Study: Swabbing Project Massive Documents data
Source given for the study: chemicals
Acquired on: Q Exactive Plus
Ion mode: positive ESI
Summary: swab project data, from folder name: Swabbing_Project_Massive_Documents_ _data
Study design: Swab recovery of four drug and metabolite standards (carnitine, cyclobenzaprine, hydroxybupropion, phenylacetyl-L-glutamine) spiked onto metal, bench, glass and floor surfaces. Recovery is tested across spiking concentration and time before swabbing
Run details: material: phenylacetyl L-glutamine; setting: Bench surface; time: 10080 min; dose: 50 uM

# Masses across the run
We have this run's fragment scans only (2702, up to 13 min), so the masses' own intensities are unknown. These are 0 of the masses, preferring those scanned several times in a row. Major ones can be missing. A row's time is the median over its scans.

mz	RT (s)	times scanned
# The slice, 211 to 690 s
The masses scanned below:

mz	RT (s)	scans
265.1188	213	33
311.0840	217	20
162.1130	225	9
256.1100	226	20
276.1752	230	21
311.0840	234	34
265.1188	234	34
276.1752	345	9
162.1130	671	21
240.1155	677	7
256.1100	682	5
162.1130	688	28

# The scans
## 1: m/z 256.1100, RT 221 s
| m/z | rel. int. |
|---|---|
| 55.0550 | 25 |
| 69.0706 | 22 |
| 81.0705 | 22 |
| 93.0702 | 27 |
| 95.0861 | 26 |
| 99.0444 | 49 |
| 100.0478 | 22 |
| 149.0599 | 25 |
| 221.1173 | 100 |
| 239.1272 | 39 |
By mass alone: 95.0861 C7H11+, 93.0702 C7H9+, 81.0705 C6H9+, 69.0706 C5H9+, 55.0550 C4H7+.

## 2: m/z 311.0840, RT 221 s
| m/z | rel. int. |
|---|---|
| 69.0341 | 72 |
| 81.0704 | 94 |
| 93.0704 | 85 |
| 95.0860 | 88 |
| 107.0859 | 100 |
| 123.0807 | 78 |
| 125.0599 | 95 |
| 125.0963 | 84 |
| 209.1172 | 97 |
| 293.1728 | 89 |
Likely Sulfadimethoxine, COc1cc(NS(=O)(=O)c2ccc(N)cc2)nc(OC)n1 or a close isomer (C12H14N4O4S, [M+H]+). A better scan would help confirm this. Confidence 0.82.
Peaks: 69.0341 C4H5O+ | 81.0704 C6H9+ | 93.0704 C7H9+ | 95.0860 C7H11+ | 107.0859 C8H11+ | 123.0807 C8H11O+ | 125.0599 C7H9O2+ | 125.0963 C8H13O+ | 209.1172 C10H15N3O2+•
Ranked candidates for C12H14N4O4S [M+H]+: Sulfadimethoxine, COc1cc(NS(=O)(=O)c2ccc(N)cc2)nc(OC)n1, p=0.35 | Sulfadoxine, COc1ncnc(NS(=O)(=O)c2ccc(N)cc2)c1OC, p=0.07 | sulphamoprine, COc1cc(OC)nc(NS(=O)(=O)c2ccc(N)cc2)n1, p=0.05 | other, p=0.53

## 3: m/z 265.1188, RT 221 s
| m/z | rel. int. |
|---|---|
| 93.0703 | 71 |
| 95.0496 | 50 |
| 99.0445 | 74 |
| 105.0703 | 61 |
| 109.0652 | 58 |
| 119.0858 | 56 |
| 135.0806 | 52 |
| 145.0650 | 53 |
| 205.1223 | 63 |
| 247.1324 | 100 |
The ion is C13H17N2O4+. Confidence 0.98. Class: Carboxylic acids and derivatives. A better scan would help confirm this.
Peaks: 93.0703 C7H9+ | 95.0496 C6H7O+ | 99.0445 C5H7O2+ | 105.0703 C8H9+ | 109.0652 C7H9O+ | 119.0858 C9H11+ | 135.0806 C9H11O+ | 145.0650 C10H9O+

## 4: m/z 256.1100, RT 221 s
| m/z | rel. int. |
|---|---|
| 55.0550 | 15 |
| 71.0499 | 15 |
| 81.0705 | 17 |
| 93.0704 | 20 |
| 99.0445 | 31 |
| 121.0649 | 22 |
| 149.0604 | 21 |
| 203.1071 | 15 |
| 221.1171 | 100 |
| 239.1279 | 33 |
Tentative composition C13H19ClNO2+. The call may need more than this one scan. Confidence 0.54.
Peaks: 55.0550 C4H7+ | 71.0499 C4H7O+ | 81.0705 C6H9+ | 93.0704 C7H9+ | 99.0445 C5H7O2+ | 121.0649 C8H9O+ | 149.0604 C9H9O2+
Ranked candidates for C13H18ClNO2 [M+H]+: Radafaxine, CC1NC(C)(C)COC1(O)c1cccc(Cl)c1, p=0.12 | hydroxybupropion, CC(NC(C)(C)CO)C(=O)c1cccc(Cl)c1, p=0.03 | other, p=0.85

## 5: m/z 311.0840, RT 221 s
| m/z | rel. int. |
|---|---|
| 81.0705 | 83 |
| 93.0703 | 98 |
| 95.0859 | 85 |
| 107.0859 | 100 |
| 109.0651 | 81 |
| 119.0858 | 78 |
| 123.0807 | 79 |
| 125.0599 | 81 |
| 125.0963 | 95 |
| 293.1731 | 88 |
Likely Sulfadimethoxine, COc1cc(NS(=O)(=O)c2ccc(N)cc2)nc(OC)n1 or a close isomer (C12H14N4O4S, [M+H]+). A better scan would help confirm this. Confidence 0.80.
Peaks: 81.0705 C6H9+ | 93.0703 C7H9+ | 95.0859 C7H11+ | 107.0859 C8H11+ | 109.0651 C7H9O+ | 119.0858 C9H11+ | 123.0807 C8H11O+ | 125.0599 C7H9O2+ | 125.0963 C8H13O+
Ranked candidates for C12H14N4O4S [M+H]+: Sulfadimethoxine, COc1cc(NS(=O)(=O)c2ccc(N)cc2)nc(OC)n1, p=0.35 | Sulfadoxine, COc1ncnc(NS(=O)(=O)c2ccc(N)cc2)c1OC, p=0.07 | sulphamoprine, COc1cc(OC)nc(NS(=O)(=O)c2ccc(N)cc2)n1, p=0.05 | other, p=0.53

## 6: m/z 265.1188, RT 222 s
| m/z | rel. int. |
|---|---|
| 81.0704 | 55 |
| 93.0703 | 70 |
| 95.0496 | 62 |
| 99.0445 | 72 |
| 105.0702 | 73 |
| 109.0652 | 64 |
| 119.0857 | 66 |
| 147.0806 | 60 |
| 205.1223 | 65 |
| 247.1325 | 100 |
The ion is C13H17N2O4+. A better scan would help confirm this. Confidence 0.98.
Peaks: 81.0704 C6H9+ | 93.0703 C7H9+ | 95.0496 C6H7O+ | 99.0445 C5H7O2+ | 105.0702 C8H9+ | 109.0652 C7H9O+ | 119.0857 C9H11+ | 147.0806 C10H11O+

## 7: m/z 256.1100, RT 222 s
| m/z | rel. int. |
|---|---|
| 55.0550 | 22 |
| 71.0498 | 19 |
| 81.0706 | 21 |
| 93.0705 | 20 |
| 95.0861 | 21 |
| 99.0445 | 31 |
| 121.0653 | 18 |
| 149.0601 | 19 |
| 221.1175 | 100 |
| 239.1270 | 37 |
By mass alone: 95.0861 C7H11+, 93.0705 C7H9+, 81.0706 C6H9+, 71.0498 C4H7O+, 55.0550 C4H7+.

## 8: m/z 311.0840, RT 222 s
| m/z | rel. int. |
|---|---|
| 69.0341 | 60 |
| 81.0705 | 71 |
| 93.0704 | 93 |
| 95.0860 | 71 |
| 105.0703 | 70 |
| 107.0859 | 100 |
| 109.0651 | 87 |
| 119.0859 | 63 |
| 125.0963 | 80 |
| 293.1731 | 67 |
Likely Sulfadimethoxine, COc1cc(NS(=O)(=O)c2ccc(N)cc2)nc(OC)n1 or a close isomer (C12H14N4O4S, [M+H]+). A better scan would help confirm this. Confidence 0.79.
Peaks: 69.0341 C4H5O+ | 81.0705 C6H9+ | 93.0704 C7H9+ | 95.0860 C7H11+ | 105.0703 C8H9+ | 107.0859 C8H11+ | 109.0651 C7H9O+ | 119.0859 C9H11+ | 125.0963 C8H13O+
Ranked candidates for C12H14N4O4S [M+H]+: Sulfadimethoxine, COc1cc(NS(=O)(=O)c2ccc(N)cc2)nc(OC)n1, p=0.35 | Sulfadoxine, COc1ncnc(NS(=O)(=O)c2ccc(N)cc2)c1OC, p=0.07 | sulphamoprine, COc1cc(OC)nc(NS(=O)(=O)c2ccc(N)cc2)n1, p=0.05 | other, p=0.53

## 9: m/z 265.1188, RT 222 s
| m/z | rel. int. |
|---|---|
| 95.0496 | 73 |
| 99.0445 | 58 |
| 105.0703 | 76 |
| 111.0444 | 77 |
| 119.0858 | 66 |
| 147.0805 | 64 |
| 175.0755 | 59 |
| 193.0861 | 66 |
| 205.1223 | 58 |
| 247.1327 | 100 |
The ion is C13H17N2O4+. Confidence 0.93.
Peaks: 95.0496 C6H7O+ | 99.0445 C5H7O2+ | 105.0703 C8H9+ | 111.0444 C6H7O2+ | 119.0858 C9H11+ | 147.0805 C10H11O+ | 175.0755 C11H11O2+ | 193.0861 C11H13O3+

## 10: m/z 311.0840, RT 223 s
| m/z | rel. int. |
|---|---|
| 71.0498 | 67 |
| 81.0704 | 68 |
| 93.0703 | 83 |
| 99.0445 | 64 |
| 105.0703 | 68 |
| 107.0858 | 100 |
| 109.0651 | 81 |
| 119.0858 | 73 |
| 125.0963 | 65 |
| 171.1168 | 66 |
Likely Sulfadimethoxine, COc1cc(NS(=O)(=O)c2ccc(N)cc2)nc(OC)n1 or a close isomer (C12H14N4O4S, [M+H]+). Confidence 0.85. Class: Benzene and substituted derivatives. A better scan would help confirm this.
Peaks: 71.0498 C4H7O+ | 81.0704 C6H9+ | 93.0703 C7H9+ | 99.0445 C5H7O2+ | 105.0703 C8H9+ | 107.0858 C8H11+ | 109.0651 C7H9O+ | 119.0858 C9H11+ | 125.0963 C8H13O+
Ranked candidates for C12H14N4O4S [M+H]+: Sulfadimethoxine, COc1cc(NS(=O)(=O)c2ccc(N)cc2)nc(OC)n1, p=0.35 | Sulfadoxine, COc1ncnc(NS(=O)(=O)c2ccc(N)cc2)c1OC, p=0.07 | sulphamoprine, COc1cc(OC)nc(NS(=O)(=O)c2ccc(N)cc2)n1, p=0.05 | other, p=0.53

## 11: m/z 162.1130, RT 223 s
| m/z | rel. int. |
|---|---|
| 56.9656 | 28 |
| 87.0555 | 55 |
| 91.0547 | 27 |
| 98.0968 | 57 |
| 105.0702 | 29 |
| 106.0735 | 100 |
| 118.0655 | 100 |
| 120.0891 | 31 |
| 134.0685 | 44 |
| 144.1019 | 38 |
The ion is C7H16NO3+. A better scan would help confirm this.

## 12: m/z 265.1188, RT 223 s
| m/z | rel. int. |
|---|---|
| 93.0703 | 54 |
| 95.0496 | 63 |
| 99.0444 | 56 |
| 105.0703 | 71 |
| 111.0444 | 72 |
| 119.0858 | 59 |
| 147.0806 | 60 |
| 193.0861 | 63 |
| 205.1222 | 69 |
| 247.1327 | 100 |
The ion is C13H17N2O4+. Confidence 0.98. Class: Carboxylic acids and derivatives. A better scan would help confirm this.
Peaks: 93.0703 C7H9+ | 95.0496 C6H7O+ | 99.0444 C5H7O2+ | 105.0703 C8H9+ | 111.0444 C6H7O2+ | 119.0858 C9H11+ | 147.0806 C10H11O+ | 193.0861 C11H13O3+

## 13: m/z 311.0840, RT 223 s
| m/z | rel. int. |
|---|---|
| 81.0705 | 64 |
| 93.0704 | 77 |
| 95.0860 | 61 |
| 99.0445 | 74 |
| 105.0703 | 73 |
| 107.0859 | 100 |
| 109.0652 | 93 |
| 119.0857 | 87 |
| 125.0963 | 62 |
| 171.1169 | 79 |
Likely Sulfadimethoxine, COc1cc(NS(=O)(=O)c2ccc(N)cc2)nc(OC)n1 or a close isomer (C12H14N4O4S, [M+H]+). A better scan would help confirm this. Confidence 0.79.
Peaks: 81.0705 C6H9+ | 93.0704 C7H9+ | 95.0860 C7H11+ | 99.0445 C5H7O2+ | 105.0703 C8H9+ | 107.0859 C8H11+ | 109.0652 C7H9O+ | 119.0857 C9H11+ | 125.0963 C8H13O+
Ranked candidates for C12H14N4O4S [M+H]+: Sulfadimethoxine, COc1cc(NS(=O)(=O)c2ccc(N)cc2)nc(OC)n1, p=0.35 | Sulfadoxine, COc1ncnc(NS(=O)(=O)c2ccc(N)cc2)c1OC, p=0.07 | sulphamoprine, COc1cc(OC)nc(NS(=O)(=O)c2ccc(N)cc2)n1, p=0.05 | other, p=0.53

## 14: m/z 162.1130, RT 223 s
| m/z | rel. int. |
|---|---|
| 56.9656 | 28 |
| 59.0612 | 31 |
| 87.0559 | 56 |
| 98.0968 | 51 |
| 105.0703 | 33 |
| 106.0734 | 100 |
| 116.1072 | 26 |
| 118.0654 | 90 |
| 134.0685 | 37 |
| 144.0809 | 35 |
The ion is C7H16NO3+.

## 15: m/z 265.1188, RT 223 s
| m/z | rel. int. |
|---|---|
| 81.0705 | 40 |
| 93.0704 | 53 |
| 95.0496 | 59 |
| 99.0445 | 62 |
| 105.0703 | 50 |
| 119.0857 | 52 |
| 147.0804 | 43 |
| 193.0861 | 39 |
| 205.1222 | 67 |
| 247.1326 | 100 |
The ion is C13H17N2O4+. Confidence 0.98. Class: Carboxylic acids and derivatives. A better scan would help confirm this.
Peaks: 81.0705 C6H9+ | 93.0704 C7H9+ | 95.0496 C6H7O+ | 99.0445 C5H7O2+ | 105.0703 C8H9+ | 119.0857 C9H11+ | 147.0804 C10H11O+ | 193.0861 C11H13O3+

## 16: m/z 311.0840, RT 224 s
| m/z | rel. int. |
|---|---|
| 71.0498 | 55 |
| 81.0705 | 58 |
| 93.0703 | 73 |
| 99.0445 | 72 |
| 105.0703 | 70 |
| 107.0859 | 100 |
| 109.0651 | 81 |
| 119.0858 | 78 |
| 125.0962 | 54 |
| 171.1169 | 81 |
Likely Sulfadimethoxine, COc1cc(NS(=O)(=O)c2ccc(N)cc2)nc(OC)n1 or a close isomer (C12H14N4O4S, [M+H]+). A better scan would help confirm this. Confidence 0.81.
Peaks: 71.0498 C4H7O+ | 81.0705 C6H9+ | 93.0703 C7H9+ | 99.0445 C5H7O2+ | 105.0703 C8H9+ | 107.0859 C8H11+ | 109.0651 C7H9O+ | 119.0858 C9H11+ | 125.0962 C8H13O+
Ranked candidates for C12H14N4O4S [M+H]+: Sulfadimethoxine, COc1cc(NS(=O)(=O)c2ccc(N)cc2)nc(OC)n1, p=0.35 | Sulfadoxine, COc1ncnc(NS(=O)(=O)c2ccc(N)cc2)c1OC, p=0.07 | sulphamoprine, COc1cc(OC)nc(NS(=O)(=O)c2ccc(N)cc2)n1, p=0.05 | other, p=0.53

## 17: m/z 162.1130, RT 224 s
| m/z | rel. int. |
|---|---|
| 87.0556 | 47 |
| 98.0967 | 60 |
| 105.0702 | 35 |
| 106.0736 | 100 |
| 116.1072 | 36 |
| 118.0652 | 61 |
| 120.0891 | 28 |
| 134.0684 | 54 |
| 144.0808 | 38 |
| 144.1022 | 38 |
The ion is C7H16NO3+. A better scan would help confirm this.

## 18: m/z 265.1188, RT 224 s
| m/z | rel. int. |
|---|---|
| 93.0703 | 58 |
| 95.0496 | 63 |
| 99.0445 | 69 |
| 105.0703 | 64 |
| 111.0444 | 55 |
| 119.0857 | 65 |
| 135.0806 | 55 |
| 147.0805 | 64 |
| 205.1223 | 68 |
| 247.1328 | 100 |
The ion is C13H17N2O4+. Confidence 0.98. Class: Carboxylic acids and derivatives. A better scan would help confirm this.
Peaks: 93.0703 C7H9+ | 95.0496 C6H7O+ | 99.0445 C5H7O2+ | 105.0703 C8H9+ | 111.0444 C6H7O2+ | 119.0857 C9H11+ | 135.0806 C9H11O+ | 147.0805 C10H11O+

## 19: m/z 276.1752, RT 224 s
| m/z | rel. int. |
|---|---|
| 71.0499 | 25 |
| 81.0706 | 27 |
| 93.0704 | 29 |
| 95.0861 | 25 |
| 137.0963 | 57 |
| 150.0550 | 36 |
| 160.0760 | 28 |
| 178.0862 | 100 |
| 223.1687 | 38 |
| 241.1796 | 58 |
Tentative composition C20H22N+. The call may need more than this one scan. Much of the strong signal is not assigned to this ion.

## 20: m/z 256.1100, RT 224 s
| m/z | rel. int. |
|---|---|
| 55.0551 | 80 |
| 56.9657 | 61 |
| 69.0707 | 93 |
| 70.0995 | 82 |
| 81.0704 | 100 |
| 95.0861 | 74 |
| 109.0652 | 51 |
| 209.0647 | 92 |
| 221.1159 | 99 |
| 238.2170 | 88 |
By mass alone: 95.0861 C7H11+, 81.0704 C6H9+, 69.0707 C5H9+, 55.0551 C4H7+.

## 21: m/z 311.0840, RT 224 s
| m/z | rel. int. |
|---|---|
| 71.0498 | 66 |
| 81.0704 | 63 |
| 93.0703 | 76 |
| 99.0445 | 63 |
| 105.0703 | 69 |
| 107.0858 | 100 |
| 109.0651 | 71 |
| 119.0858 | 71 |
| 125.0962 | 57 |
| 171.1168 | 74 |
Likely Sulfadimethoxine, COc1cc(NS(=O)(=O)c2ccc(N)cc2)nc(OC)n1 or a close isomer (C12H14N4O4S, [M+H]+). A better scan would help confirm this. Confidence 0.83.
Peaks: 71.0498 C4H7O+ | 81.0704 C6H9+ | 93.0703 C7H9+ | 99.0445 C5H7O2+ | 105.0703 C8H9+ | 107.0858 C8H11+ | 109.0651 C7H9O+ | 119.0858 C9H11+ | 125.0962 C8H13O+
Ranked candidates for C12H14N4O4S [M+H]+: Sulfadimethoxine, COc1cc(NS(=O)(=O)c2ccc(N)cc2)nc(OC)n1, p=0.35 | Sulfadoxine, COc1ncnc(NS(=O)(=O)c2ccc(N)cc2)c1OC, p=0.07 | sulphamoprine, COc1cc(OC)nc(NS(=O)(=O)c2ccc(N)cc2)n1, p=0.05 | other, p=0.53

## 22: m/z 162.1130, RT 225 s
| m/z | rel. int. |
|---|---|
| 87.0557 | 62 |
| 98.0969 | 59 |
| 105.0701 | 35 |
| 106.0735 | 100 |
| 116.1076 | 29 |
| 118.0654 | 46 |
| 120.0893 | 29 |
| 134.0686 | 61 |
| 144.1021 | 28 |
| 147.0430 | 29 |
The ion is C7H16NO3+.

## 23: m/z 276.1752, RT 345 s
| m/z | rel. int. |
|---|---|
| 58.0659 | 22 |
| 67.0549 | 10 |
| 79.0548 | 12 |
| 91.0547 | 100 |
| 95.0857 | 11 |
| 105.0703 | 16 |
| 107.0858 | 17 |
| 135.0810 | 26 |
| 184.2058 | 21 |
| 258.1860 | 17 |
The ion is C20H22N+. Confidence 0.97.
Peaks: 58.0659 C3H8N+ | 67.0549 C5H7+ | 79.0548 C6H7+ | 91.0547 C7H7+ | 95.0857 C7H11+ | 105.0703 C8H9+ | 107.0858 C8H11+

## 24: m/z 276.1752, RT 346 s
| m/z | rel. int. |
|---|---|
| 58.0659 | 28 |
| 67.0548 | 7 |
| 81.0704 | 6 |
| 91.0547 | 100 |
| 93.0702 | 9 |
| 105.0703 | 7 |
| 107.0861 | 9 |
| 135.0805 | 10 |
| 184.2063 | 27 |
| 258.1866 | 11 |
The ion is C20H22N+. Confidence 0.92.
Peaks: 58.0659 C3H8N+ | 67.0548 C5H7+ | 81.0704 C6H9+ | 91.0547 C7H7+ | 93.0702 C7H9+ | 105.0703 C8H9+ | 107.0861 C8H11+

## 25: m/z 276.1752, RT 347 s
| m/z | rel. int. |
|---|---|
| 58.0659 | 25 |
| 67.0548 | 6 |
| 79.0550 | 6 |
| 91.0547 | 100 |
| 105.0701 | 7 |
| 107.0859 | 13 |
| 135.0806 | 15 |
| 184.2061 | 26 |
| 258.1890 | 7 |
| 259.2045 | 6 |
The ion is C20H22N+. Confidence 0.92.
Peaks: 58.0659 C3H8N+ | 67.0548 C5H7+ | 79.0550 C6H7+ | 91.0547 C7H7+ | 105.0701 C8H9+ | 107.0859 C8H11+

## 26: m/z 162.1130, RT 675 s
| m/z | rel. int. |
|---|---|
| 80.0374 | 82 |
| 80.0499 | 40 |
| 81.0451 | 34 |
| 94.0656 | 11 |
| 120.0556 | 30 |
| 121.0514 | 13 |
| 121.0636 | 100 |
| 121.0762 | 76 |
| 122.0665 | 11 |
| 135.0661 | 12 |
The ion is C7H16NO3+. A better scan would help confirm this. Much of the strong signal is not assigned to this ion.

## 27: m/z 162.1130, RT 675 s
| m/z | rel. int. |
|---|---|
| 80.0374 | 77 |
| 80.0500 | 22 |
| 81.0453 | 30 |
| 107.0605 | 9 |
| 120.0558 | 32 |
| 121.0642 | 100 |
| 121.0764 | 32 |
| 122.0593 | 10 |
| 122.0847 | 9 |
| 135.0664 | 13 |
Tentative composition C7H16NO3+. A better scan would help confirm this. Much of the strong signal is not assigned to this ion.

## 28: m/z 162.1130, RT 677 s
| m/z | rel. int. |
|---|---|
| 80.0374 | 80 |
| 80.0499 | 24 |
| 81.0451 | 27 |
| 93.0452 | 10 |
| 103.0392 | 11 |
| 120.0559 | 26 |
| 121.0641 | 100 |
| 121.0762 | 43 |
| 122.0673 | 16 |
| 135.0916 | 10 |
The ion is C7H16NO3+. A better scan would help confirm this. Much of the strong signal is not assigned to this ion.

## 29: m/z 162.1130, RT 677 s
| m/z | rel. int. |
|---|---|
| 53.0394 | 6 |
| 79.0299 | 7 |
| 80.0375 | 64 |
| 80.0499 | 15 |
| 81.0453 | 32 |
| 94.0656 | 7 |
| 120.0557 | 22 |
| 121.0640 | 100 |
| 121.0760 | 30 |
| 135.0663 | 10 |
The ion is C7H16NO3+. A better scan would help confirm this. Much of the strong signal is not assigned to this ion.

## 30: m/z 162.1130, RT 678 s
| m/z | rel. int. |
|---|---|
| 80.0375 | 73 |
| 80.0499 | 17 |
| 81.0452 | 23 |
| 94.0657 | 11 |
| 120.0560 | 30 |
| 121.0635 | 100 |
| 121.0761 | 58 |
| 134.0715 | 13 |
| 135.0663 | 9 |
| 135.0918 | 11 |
The ion is C7H16NO3+. A better scan would help confirm this. Much of the strong signal is not assigned to this ion.

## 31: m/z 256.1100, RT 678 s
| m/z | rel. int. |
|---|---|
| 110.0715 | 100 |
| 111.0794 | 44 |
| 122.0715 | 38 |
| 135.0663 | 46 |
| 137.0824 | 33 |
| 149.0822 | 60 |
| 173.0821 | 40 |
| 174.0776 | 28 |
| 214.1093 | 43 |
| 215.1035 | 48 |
Probably not a sample metabolite as such: magnesium adduct ion, MgC18H16+. Confidence 0.51.

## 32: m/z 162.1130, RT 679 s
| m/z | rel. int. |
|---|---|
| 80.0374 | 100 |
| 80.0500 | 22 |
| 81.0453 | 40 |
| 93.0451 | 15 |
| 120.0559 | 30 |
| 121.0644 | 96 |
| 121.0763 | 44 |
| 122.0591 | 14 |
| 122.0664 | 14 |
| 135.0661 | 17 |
The ion is C7H16NO3+. A better scan would help confirm this. Much of the strong signal is not assigned to this ion.

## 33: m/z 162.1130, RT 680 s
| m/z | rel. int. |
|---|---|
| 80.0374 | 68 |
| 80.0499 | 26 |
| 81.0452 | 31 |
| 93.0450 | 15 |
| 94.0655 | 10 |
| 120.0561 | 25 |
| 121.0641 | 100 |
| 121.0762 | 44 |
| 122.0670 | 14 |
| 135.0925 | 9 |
Tentative composition C7H16NO3+. The call may need more than this one scan. Much of the strong signal is not assigned to this ion.

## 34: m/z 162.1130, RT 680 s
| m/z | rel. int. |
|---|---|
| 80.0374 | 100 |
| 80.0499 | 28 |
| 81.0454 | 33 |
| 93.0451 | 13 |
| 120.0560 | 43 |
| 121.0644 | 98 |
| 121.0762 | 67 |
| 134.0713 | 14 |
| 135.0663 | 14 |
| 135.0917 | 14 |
Tentative composition C7H16NO3+. The call may need more than this one scan. Much of the strong signal is not assigned to this ion.

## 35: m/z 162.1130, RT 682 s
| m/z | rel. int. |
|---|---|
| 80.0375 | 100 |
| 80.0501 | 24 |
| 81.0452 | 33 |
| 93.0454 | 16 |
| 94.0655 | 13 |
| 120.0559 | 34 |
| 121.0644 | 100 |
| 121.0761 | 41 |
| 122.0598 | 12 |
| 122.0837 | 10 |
Tentative composition C7H16NO3+. The call may need more than this one scan. Much of the strong signal is not assigned to this ion.

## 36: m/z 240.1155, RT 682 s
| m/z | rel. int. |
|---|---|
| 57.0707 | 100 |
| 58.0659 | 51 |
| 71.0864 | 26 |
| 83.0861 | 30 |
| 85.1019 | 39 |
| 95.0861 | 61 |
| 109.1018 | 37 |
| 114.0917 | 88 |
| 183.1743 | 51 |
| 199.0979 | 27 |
Tentative composition C13H19ClNO+. Confidence 0.61.
Peaks: 57.0707 C4H9+ | 58.0659 C3H8N+ | 71.0864 C5H11+ | 83.0861 C6H11+ | 85.1019 C6H13+ | 95.0861 C7H11+ | 109.1018 C8H13+ | 114.0917 C6H12NO+

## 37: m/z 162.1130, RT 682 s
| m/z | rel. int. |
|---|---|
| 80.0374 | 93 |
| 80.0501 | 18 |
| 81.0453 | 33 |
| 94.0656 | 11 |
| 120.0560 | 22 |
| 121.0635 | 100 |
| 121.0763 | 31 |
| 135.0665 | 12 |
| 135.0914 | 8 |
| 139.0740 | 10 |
Tentative composition C7H16NO3+. The call may need more than this one scan. Much of the strong signal is not assigned to this ion.

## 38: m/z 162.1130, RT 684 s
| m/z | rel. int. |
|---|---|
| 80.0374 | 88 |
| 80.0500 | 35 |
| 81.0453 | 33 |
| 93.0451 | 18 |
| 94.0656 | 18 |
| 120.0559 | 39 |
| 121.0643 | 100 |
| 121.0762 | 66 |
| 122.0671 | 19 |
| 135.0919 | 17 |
Tentative composition C7H16NO3+. The call may need more than this one scan. Much of the strong signal is not assigned to this ion.

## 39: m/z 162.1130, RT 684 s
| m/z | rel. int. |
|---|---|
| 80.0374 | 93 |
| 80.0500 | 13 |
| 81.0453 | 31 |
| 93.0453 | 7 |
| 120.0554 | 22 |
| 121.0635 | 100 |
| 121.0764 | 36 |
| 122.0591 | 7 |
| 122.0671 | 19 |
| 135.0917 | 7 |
Tentative composition C7H16NO3+. The call may need more than this one scan. Much of the strong signal is not assigned to this ion.

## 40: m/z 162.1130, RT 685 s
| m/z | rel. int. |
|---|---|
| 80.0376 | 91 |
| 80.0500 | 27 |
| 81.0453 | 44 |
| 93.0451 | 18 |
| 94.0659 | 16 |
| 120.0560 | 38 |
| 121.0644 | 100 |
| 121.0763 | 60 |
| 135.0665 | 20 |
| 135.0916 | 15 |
Tentative composition C7H16NO3+. The call may need more than this one scan. Much of the strong signal is not assigned to this ion.

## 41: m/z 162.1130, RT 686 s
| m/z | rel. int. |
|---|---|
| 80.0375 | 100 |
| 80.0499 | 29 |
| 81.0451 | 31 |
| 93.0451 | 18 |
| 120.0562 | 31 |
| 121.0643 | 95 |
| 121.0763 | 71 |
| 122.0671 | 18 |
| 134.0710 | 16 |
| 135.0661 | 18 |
Tentative composition C7H16NO3+. The call may need more than this one scan. Much of the strong signal is not assigned to this ion.

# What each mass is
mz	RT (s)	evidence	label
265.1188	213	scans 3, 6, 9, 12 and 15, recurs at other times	probably C13H17N2O4+ (perhaps background, or a peak's tail)
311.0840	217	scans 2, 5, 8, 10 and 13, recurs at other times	likely Sulfadimethoxine or an isomer, C12H14N4O4S [M+H]+, often an added standard (perhaps background, or a peak's tail)
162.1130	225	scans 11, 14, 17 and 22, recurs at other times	probably C7H16NO3+ (perhaps background, or a peak's tail)
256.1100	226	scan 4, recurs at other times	tentatively C13H19ClNO2+ (perhaps background, or a peak's tail)
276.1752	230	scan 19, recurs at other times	tentatively C20H22N+ (the spectrum may be mixed) (perhaps background, or a peak's tail)
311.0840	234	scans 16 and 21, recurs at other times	likely Sulfadimethoxine or an isomer, C12H14N4O4S [M+H]+, often an added standard (perhaps background, or a peak's tail)
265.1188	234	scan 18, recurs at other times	probably C13H17N2O4+ (perhaps background, or a peak's tail)
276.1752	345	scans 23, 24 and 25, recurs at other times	C20H22N+ (perhaps background, or a peak's tail)
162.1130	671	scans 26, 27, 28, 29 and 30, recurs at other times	probably C7H16NO3+ (the spectrum may be mixed) (perhaps background, or a peak's tail)
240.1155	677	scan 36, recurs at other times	tentatively C13H19ClNO+ (perhaps background, or a peak's tail)
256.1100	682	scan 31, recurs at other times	probably a magnesium adduct ion (perhaps background, or a peak's tail)
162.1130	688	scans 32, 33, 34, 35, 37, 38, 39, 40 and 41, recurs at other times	probably C7H16NO3+ (the spectrum may be mixed) (perhaps background, or a peak's tail)